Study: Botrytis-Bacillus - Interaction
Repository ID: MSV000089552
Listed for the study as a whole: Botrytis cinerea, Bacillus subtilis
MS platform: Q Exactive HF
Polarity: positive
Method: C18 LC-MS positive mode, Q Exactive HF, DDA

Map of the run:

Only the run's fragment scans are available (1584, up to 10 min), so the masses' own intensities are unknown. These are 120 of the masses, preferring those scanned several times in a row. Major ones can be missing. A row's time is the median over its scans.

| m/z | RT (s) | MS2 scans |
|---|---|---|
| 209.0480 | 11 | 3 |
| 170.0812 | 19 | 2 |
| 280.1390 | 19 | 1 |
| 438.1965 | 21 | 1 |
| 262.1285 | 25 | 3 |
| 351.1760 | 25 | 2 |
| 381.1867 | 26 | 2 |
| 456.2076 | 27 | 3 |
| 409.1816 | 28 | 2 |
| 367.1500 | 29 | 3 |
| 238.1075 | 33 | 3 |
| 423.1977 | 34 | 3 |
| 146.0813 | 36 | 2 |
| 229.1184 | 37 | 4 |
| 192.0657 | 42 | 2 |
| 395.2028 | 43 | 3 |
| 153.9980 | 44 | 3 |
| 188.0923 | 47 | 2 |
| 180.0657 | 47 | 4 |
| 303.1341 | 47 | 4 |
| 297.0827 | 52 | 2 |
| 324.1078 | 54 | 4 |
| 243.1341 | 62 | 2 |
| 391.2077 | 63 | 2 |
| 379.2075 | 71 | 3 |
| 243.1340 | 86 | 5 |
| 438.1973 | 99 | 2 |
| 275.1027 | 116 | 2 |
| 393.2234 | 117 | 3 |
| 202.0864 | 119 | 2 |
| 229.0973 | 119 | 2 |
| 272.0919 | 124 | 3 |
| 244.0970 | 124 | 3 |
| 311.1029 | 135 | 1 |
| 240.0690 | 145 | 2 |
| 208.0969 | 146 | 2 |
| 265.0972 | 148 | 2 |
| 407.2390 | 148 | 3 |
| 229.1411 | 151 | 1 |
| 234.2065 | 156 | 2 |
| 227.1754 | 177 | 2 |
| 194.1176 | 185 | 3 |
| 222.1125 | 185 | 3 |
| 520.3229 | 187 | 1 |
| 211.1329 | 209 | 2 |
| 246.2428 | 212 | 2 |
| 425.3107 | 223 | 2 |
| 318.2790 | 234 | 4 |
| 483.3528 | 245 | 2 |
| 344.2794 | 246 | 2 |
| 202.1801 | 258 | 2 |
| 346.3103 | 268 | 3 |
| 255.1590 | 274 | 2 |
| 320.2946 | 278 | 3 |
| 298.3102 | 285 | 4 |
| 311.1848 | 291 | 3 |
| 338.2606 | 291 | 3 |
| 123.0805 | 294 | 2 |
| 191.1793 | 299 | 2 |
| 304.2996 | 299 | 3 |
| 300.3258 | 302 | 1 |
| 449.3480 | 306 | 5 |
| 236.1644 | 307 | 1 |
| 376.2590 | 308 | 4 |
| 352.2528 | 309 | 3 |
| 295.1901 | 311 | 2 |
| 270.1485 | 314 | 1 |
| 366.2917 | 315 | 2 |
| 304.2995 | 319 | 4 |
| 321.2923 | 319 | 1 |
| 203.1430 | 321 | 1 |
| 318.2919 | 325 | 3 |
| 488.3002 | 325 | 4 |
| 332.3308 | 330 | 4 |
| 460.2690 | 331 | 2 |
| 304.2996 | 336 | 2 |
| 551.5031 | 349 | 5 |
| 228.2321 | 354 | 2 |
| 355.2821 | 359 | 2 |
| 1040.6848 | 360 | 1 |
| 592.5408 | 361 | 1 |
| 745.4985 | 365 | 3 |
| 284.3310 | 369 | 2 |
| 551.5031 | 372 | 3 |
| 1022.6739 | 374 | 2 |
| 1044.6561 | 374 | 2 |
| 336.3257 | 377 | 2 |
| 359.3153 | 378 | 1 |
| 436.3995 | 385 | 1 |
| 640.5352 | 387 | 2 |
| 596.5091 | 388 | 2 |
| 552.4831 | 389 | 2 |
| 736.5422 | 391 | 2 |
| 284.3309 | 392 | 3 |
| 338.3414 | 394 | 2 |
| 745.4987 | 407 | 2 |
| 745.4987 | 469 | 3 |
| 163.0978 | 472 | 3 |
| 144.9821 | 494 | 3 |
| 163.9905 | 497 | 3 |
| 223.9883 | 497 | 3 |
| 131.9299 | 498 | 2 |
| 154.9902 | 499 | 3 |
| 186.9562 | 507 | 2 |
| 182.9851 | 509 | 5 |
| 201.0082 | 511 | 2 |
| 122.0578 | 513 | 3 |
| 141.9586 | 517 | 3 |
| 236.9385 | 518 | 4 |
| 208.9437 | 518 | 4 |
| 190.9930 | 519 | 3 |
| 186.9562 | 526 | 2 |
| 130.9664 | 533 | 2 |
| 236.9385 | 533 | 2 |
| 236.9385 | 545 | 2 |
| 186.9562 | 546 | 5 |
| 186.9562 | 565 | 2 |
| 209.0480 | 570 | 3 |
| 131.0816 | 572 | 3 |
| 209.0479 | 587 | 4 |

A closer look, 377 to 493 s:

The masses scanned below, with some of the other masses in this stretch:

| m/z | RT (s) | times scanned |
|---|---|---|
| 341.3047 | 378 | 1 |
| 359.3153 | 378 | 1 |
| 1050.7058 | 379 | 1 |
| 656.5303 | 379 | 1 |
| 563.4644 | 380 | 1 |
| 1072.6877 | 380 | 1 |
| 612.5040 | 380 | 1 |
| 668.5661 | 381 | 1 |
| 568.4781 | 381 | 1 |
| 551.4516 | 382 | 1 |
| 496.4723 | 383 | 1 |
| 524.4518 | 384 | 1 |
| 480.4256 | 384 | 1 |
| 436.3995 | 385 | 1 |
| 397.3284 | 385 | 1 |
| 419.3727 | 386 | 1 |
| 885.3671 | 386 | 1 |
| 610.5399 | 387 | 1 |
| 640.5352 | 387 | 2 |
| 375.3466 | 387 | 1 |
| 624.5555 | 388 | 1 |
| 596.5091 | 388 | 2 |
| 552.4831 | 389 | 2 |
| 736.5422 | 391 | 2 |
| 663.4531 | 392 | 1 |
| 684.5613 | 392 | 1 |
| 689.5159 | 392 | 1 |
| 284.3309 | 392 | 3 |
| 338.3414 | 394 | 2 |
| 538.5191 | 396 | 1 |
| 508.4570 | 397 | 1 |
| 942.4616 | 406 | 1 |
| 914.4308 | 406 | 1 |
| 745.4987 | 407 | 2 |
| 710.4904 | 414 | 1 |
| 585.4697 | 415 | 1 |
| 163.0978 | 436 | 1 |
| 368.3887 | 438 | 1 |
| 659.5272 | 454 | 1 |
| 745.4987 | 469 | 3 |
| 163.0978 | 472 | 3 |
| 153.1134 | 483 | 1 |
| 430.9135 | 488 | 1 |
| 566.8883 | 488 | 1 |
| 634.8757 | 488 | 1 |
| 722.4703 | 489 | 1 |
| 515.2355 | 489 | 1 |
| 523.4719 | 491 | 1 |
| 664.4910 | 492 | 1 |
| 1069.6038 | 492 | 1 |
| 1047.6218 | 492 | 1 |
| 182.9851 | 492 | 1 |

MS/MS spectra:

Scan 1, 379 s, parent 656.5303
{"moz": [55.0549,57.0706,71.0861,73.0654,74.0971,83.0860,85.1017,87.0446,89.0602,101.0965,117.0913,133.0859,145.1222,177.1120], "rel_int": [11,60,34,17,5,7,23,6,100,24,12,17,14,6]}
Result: [M+NH4]+ of C34H70O10; probably CCCCCCCCCCCCCCCCOCCOCCOCCOCCOCCOCCOCCOCCOCCO or a near isomer. Class: Organooxygen compounds.
Peak assignments: 145.1222 C8H17O2+; 117.0913 C6H13O2+; 101.0965 C6H13O+; 87.0446 C4H7O2+; 85.1017 C6H13+; 83.0860 C6H11+; 73.0654 C4H9O+; 71.0861 C5H11+; 57.0706 C4H9+; 55.0549 C4H7+

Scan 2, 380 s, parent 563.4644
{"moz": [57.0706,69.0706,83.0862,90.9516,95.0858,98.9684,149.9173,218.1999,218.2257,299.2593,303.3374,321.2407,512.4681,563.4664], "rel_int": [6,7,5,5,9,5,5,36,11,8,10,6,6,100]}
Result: By mass alone: 95.0858 C7H11+, 83.0862 C6H11+, 69.0706 C5H9+. No formula scored well. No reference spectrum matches.

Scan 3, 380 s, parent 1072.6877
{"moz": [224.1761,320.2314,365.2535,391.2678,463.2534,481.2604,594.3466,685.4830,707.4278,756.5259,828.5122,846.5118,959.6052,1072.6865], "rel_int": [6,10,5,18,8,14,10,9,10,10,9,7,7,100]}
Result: [M+Na]+ of C54H95N7O13: Surfactin D, CC(C)CCCCCCCCCCC1CC(=O)NC(CCC(=O)O)C(=O)NC(CC(C)C)C(=O)NC(CC(C)C)C(=O)NC(C(C)C)C(=O)NC(CC(=O)O)C(=O)NC(CC(C)C)C(=O)NC(CC(C)C)C(=O)O1, or an isomer much like it. Class: Peptidomimetics.
Peak assignments: 1072.6865 precursor; 707.4278 C39H60N2NaO8+; 320.2314 C16H31N3NaO2+; 224.1761 C12H22N3O+
Ranked candidates for C54H95N7O13 [M+Na]+: 0.35 Surfactin D, CC(C)CCCCCCCCCCC1CC(=O)NC(CCC(=O)O)C(=O)NC(CC(C)C)C(=O)NC(CC(C)C)C(=O)NC(C(C)C)C(=O)NC(CC(=O)O)C(=O)NC(CC(C)C)C(=O)NC(CC(C)C)C(=O)O1; 0.09 CCC(C)CCCCCCCCC1CC(=O)NC(CCC(=O)OC)C(=O)NC(CC(C)C)C(=O)NC(CC(C)C)C(=O)NC(C(C)C)C(=O)NC(CC(=O)O)C(=O)NC(CC(C)C)C(=O)NC(CC(C)C)C(=O)O1; 0.07 CCCC1NC(=O)C(CCC(=O)O)NC(=O)CC(CCCCCCCCCCCC(C)C)OC(=O)C(C(C)C)NC(=O)C(CC(C)C)NC(=O)C(CC(=O)O)NC(=O)C(CC(C)C)NC(=O)C(CC(C)C)NC1=O; 0.04 CCC(C)C1NC(=O)C(CC(C)C)NC(=O)C(CC(=O)O)NC(=O)C(C(C)C)NC(=O)C(CC(C)C)NC(=O)C(CC(C)C)NC(=O)C(CCC(=O)O)NC(=O)CC(CCCCCCCCCCC(C)C)OC1=O (in silico); 0.04 CCC(C)CCCCCCCCC1CC(=O)NC(CCC(=O)OC)C(=O)NC(CC(C)C)C(=O)NC(CC(C)C)C(=O)NC(C(C)C)C(=O)NC(CC(=O)O)C(=O)NC(CC(C)C)C(=O)NC(C(C)CC)C(=O)O1; 0.41 none of these

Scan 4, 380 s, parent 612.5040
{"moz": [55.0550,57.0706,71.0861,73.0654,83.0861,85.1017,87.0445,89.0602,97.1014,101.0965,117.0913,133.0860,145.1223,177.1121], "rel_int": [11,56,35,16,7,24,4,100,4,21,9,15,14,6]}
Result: Tentatively CCCCCCCCCCCCOCCOCCOCCOCCOCCOCCOCCOCCOCCCC or a related isomer (C32H66O9, [M+NH4]+). Class: Organooxygen compounds.
Peak assignments: 145.1223 C8H17O2+; 117.0913 C6H13O2+; 101.0965 C6H13O+; 87.0445 C4H7O2+; 85.1017 C6H13+; 83.0861 C6H11+; 73.0654 C4H9O+; 71.0861 C5H11+; 57.0706 C4H9+; 55.0550 C4H7+

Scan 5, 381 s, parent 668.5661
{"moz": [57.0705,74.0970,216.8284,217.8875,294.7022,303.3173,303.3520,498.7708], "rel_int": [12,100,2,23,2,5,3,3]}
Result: By mass alone: 74.0970 C4H12N+, 57.0705 C4H9+. No formula scored well. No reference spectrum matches.

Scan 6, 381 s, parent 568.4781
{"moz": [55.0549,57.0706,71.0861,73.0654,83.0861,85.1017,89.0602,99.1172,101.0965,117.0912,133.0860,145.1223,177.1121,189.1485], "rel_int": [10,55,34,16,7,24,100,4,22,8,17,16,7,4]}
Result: Tentatively CCCCCCCCCCCCOCCOCCOCCOCCOCCOCCOCCOCCCC or a related isomer (C30H62O8, [M+NH4]+). Class: Organooxygen compounds.
Peak assignments: 145.1223 C8H17O2+; 117.0912 C6H13O2+; 101.0965 C6H13O+; 99.1172 C7H15+; 85.1017 C6H13+; 83.0861 C6H11+; 73.0654 C4H9O+; 71.0861 C5H11+; 57.0706 C4H9+; 55.0549 C4H7+

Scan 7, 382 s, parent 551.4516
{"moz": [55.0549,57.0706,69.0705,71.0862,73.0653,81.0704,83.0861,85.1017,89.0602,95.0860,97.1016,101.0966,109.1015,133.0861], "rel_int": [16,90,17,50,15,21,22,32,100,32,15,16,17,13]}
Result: Appears at about the same time as scan 6, and the two masses fit one molecule, C30H62O8, as [M+NH4]+ there and [M+H]+ here. So this ion is probably C30H63O8+.
Peak assignments: 109.1015 C8H13+; 101.0966 C6H13O+; 97.1016 C7H13+; 95.0860 C7H11+; 85.1017 C6H13+; 83.0861 C6H11+; 81.0704 C6H9+; 73.0653 C4H9O+; 71.0862 C5H11+; 69.0705 C5H9+; 57.0706 C4H9+; 55.0549 C4H7+

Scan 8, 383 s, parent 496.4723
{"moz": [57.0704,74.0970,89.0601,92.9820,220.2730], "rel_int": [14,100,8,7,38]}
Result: Composition C31H62NO3+; not identified further.
Peak assignments: 74.0970 C4H12N+; 57.0704 C4H9+

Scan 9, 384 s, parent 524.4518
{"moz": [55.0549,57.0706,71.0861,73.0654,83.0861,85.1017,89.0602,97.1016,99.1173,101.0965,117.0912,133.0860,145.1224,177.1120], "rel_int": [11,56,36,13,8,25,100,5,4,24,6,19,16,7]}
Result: Tentatively CCCCCCCCCCCCCCCCOCCOCCOCCOCCOCCOCCO or a related isomer (C28H58O7, [M+NH4]+). Class: Organooxygen compounds.
Peak assignments: 145.1224 C8H17O2+; 117.0912 C6H13O2+; 101.0965 C6H13O+; 99.1173 C7H15+; 97.1016 C7H13+; 85.1017 C6H13+; 83.0861 C6H11+; 73.0654 C4H9O+; 71.0861 C5H11+; 57.0706 C4H9+; 55.0549 C4H7+

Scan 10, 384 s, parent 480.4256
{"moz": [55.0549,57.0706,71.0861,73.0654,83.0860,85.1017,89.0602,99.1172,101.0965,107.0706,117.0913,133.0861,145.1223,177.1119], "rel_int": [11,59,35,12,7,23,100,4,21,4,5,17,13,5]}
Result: Tentatively CCCCCCCCCCCCOCCOCCOCCOCCOCCOCCCC or a related isomer (C26H54O6, [M+NH4]+). Class: Organooxygen compounds.
Peak assignments: 145.1223 C8H17O2+; 117.0913 C6H13O2+; 101.0965 C6H13O+; 85.1017 C6H13+; 83.0860 C6H11+; 73.0654 C4H9O+; 71.0861 C5H11+; 57.0706 C4H9+; 55.0549 C4H7+

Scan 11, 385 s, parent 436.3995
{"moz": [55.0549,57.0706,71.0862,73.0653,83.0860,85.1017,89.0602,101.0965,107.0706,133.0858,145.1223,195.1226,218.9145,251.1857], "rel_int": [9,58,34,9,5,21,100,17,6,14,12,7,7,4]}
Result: Tentatively 1-[2-[2-[2-(2-butoxyethoxy)ethoxy]ethoxy]ethoxy]dodecane, CCCCCCCCCCCCOCCOCCOCCOCCOCCCC or a related isomer (C24H50O5, [M+NH4]+). Class: Organooxygen compounds.
Peak assignments: 195.1226 C8H19O5+; 145.1223 C8H17O2+; 107.0706 C4H11O3+; 101.0965 C6H13O+; 85.1017 C6H13+; 83.0860 C6H11+; 73.0653 C4H9O+; 71.0862 C5H11+; 57.0706 C4H9+; 55.0549 C4H7+

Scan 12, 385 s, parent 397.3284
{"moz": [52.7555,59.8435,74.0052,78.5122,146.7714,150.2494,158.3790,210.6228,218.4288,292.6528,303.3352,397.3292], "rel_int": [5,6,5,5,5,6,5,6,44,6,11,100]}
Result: Composition C22H46NaO4+; not identified further. Another ion of the same compound would help confirm this.

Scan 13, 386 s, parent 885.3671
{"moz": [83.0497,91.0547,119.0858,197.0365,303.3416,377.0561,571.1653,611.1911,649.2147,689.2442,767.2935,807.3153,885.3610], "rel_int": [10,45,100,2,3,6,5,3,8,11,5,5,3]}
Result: By mass alone: 119.0858 C9H11+, 91.0547 C7H7+, 83.0497 C5H7O+. Commonly read as 91.0547 (benzyl or tropylium), though other structures fit. No formula scored well. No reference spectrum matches.

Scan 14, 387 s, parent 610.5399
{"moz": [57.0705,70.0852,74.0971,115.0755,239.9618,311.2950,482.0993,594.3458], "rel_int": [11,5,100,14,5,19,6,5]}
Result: Candidate ion formulas, none certain: C37H72NO5+ 0.89. Under C37H72NO5+: fragments: 311.2950 C20H39O2+, 115.0755 C6H11O2+, 57.0705 C4H9+. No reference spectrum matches.

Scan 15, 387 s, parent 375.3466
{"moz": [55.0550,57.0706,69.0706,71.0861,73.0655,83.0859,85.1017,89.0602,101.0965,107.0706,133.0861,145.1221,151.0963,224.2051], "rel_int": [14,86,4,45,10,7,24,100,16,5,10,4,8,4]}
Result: Tentatively 1-[2-[2-(2-butoxyethoxy)ethoxy]ethoxy]dodecane, CCCCCCCCCCCCOCCOCCOCCOCCCC or a related isomer (C22H46O4, [M+H]+). Class: Organooxygen compounds.
Peak assignments: 151.0963 C6H15O4+; 145.1221 C8H17O2+; 107.0706 C4H11O3+; 101.0965 C6H13O+; 85.1017 C6H13+; 83.0859 C6H11+; 73.0655 C4H9O+; 71.0861 C5H11+; 57.0706 C4H9+; 55.0550 C4H7+

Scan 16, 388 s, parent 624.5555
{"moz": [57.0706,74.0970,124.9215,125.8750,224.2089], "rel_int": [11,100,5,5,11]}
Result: Ion formula probably C38H74NO5+.
Peak assignments: 74.0970 C4H12N+; 57.0706 C4H9+

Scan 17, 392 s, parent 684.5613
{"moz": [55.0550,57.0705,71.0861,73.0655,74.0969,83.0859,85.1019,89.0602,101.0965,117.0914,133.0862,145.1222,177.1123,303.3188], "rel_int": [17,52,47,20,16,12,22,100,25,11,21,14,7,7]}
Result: Tentatively CCCCCCCCCCCCCCCCCCOCCOCCOCCOCCOCCOCCOCCOCCOCCO or a related isomer (C36H74O10, [M+NH4]+). Class: Organooxygen compounds.
Peak assignments: 145.1222 C8H17O2+; 117.0914 C6H13O2+; 101.0965 C6H13O+; 85.1019 C6H13+; 83.0859 C6H11+; 73.0655 C4H9O+; 71.0861 C5H11+; 57.0705 C4H9+; 55.0550 C4H7+

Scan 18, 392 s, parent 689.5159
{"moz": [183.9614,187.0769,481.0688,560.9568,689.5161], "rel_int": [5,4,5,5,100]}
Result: Comes out with scan 17, and together they fit one molecule, C36H74O10, as [M+NH4]+ there and [M+Na]+ here. That would make the ion C36H74NaO10+.

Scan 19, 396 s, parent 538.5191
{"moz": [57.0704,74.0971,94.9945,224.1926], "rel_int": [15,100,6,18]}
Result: Composition C34H68NO3+; not identified further.
Peak assignments: 74.0971 C4H12N+; 57.0704 C4H9+

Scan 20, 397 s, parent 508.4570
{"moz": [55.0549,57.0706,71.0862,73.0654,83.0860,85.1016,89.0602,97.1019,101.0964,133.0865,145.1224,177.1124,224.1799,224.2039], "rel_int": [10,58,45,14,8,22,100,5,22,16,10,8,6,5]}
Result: Ion C28H62NO6+, likely [M+NH4]+ of C28H58O6; structure open. Class: Organooxygen compounds.
Peak assignments: 145.1224 C8H17O2+; 101.0964 C6H13O+; 97.1019 C7H13+; 85.1016 C6H13+; 83.0860 C6H11+; 73.0654 C4H9O+; 71.0862 C5H11+; 57.0706 C4H9+; 55.0549 C4H7+
Ranked candidates for C28H58O6 [M+NH4]+: 0.49 2-[2-[2-[2-(2-octadecoxyethoxy)ethoxy]ethoxy]ethoxy]ethanol, CCCCCCCCCCCCCCCCCCOCCOCCOCCOCCOCCO; 0.51 none of these

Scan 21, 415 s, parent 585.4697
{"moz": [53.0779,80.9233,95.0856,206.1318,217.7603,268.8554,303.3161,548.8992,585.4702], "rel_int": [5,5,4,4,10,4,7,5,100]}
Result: Ion formula probably C32H66NaO7+. Another ion of the same compound would help confirm this.

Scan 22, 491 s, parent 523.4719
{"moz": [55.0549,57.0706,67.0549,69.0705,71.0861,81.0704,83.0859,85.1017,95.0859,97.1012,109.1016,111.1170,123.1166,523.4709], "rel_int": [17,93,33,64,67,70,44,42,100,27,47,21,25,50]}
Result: Composition C33H63O4+; not identified further. Class: Glycerolipids.
Peak assignments: 523.4709 precursor; 123.1166 C9H15+; 111.1170 C8H15+; 109.1016 C8H13+; 97.1012 C7H13+; 95.0859 C7H11+; 85.1017 C6H13+; 83.0859 C6H11+; 81.0704 C6H9+; 71.0861 C5H11+; 69.0705 C5H9+; 67.0549 C5H7+; 57.0706 C4H9+; 55.0549 C4H7+

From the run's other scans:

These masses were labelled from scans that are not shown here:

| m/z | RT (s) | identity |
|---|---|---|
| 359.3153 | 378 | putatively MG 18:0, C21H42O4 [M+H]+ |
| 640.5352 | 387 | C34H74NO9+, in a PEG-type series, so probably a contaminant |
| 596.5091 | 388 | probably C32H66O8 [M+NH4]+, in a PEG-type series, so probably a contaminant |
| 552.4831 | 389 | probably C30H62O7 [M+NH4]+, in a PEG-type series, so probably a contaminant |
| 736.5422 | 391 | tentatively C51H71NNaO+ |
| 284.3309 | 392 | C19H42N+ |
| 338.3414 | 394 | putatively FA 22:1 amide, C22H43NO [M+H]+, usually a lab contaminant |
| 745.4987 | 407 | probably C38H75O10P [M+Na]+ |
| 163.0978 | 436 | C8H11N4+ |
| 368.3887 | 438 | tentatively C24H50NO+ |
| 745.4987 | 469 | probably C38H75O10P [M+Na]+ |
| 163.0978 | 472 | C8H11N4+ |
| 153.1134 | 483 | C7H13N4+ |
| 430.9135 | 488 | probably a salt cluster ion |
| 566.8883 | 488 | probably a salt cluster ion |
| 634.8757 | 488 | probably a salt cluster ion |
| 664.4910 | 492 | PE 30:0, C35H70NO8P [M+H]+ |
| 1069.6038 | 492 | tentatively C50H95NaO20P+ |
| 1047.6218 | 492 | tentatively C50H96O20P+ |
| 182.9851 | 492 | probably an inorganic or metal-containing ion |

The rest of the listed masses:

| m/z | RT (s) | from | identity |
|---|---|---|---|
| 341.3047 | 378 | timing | probably [M+H-H2O]+ of the molecule that gives 359.3153 (putatively MG 18:0) |
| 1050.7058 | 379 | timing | probably [M+H]+ of the molecule that gives 1072.6877 (Surfactin D or an isomer) |
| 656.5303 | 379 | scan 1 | likely CCCCCCCCCCCCCCCCOCCOCCOCCOCCOCCOCCOCCOCCOCCO or an isomer, C34H70O10 [M+NH4]+, usually a lab contaminant |
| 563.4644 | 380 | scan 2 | unlabelled |
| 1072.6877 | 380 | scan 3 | Surfactin D or an isomer, C54H95N7O13 [M+Na]+ |
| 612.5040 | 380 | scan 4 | tentatively CCCCCCCCCCCCOCCOCCOCCOCCOCCOCCOCCOCCOCCCC or an isomer, C32H66O9 [M+NH4]+, usually a lab contaminant |
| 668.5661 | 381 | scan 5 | unlabelled |
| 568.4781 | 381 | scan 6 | tentatively CCCCCCCCCCCCOCCOCCOCCOCCOCCOCCOCCOCCCC or an isomer, C30H62O8 [M+NH4]+, usually a lab contaminant |
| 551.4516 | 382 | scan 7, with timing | probably [M+H]+ of the molecule that gives 568.4781 (tentatively CCCCCCCCCCCCOCCOCCOCCOCCOCCOCCOCCOCCCC or an isomer), usually a lab contaminant |
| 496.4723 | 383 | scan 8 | C31H62NO3+ |
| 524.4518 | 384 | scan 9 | tentatively CCCCCCCCCCCCCCCCOCCOCCOCCOCCOCCOCCO or an isomer, C28H58O7 [M+NH4]+, usually a lab contaminant |
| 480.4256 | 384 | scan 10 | tentatively CCCCCCCCCCCCOCCOCCOCCOCCOCCOCCCC or an isomer, C26H54O6 [M+NH4]+, usually a lab contaminant |
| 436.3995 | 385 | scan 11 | tentatively 1-[2-[2-[2-(2-butoxyethoxy)ethoxy]ethoxy]ethoxy]dodecane or an isomer, C24H50O5 [M+NH4]+, usually a lab contaminant |
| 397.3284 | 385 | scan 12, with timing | probably [M+Na]+ of the molecule that gives 375.3466 (C22H46O4), usually a lab contaminant |
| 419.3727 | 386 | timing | probably [M+H]+ of the molecule that gives 436.3995 (C24H50O5), usually a lab contaminant |
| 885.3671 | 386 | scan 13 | unlabelled |
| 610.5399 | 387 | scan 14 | unlabelled |
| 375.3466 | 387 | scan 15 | tentatively 1-[2-[2-(2-butoxyethoxy)ethoxy]ethoxy]dodecane or an isomer, C22H46O4 [M+H]+, usually a lab contaminant |
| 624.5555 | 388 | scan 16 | tentatively C38H74NO5+ |
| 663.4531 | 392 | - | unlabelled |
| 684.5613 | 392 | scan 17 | tentatively CCCCCCCCCCCCCCCCCCOCCOCCOCCOCCOCCOCCOCCOCCOCCO or an isomer, C36H74O10 [M+NH4]+, usually a lab contaminant |
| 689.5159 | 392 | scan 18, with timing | probably [M+Na]+ of the molecule that gives 684.5613 (C36H74O10), usually a lab contaminant |
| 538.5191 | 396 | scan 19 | C34H68NO3+ |
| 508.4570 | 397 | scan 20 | probably C28H58O6 [M+NH4]+, in a PEG-type series, so probably a contaminant |
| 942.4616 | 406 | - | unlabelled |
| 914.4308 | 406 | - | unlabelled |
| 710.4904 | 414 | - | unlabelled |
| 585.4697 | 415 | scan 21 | tentatively C32H66NaO7+ |
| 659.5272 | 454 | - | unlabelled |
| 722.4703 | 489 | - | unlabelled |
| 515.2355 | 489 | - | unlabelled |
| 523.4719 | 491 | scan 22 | C33H63O4+ |

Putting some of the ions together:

- At 378 s, 2 masses probably come from one molecule, putatively MG 18:0 (C21H42O4): 359.3153 [M+H]+ and 341.3047 [M+H-H2O]+.
- At 380 s, 2 masses probably come from one molecule, Surfactin D or an isomer (C54H95N7O13): 1072.6877 [M+Na]+ and 1050.7058 [M+H]+.
- At 381 s, 2 masses probably come from one molecule, tentatively CCCCCCCCCCCCOCCOCCOCCOCCOCCOCCOCCOCCCC or an isomer (C30H62O8), usually a lab contaminant: 568.4781 [M+NH4]+ and 551.4516 [M+H]+.
- At 385 s, 2 masses probably come from one molecule, tentatively 1-[2-[2-[2-(2-butoxyethoxy)ethoxy]ethoxy]ethoxy]dodecane or an isomer (C24H50O5), usually a lab contaminant: 436.3995 [M+NH4]+ and 419.3727 [M+H]+.
- At 387 s, 2 masses probably come from one molecule, tentatively 1-[2-[2-(2-butoxyethoxy)ethoxy]ethoxy]dodecane or an isomer (C22H46O4), usually a lab contaminant: 375.3466 [M+H]+ and 397.3284 [M+Na]+.
- At 392 s, 2 masses probably come from one molecule, tentatively CCCCCCCCCCCCCCCCCCOCCOCCOCCOCCOCCOCCOCCOCCOCCO or an isomer (C36H74O10), usually a lab contaminant: 684.5613 [M+NH4]+ and 689.5159 [M+Na]+.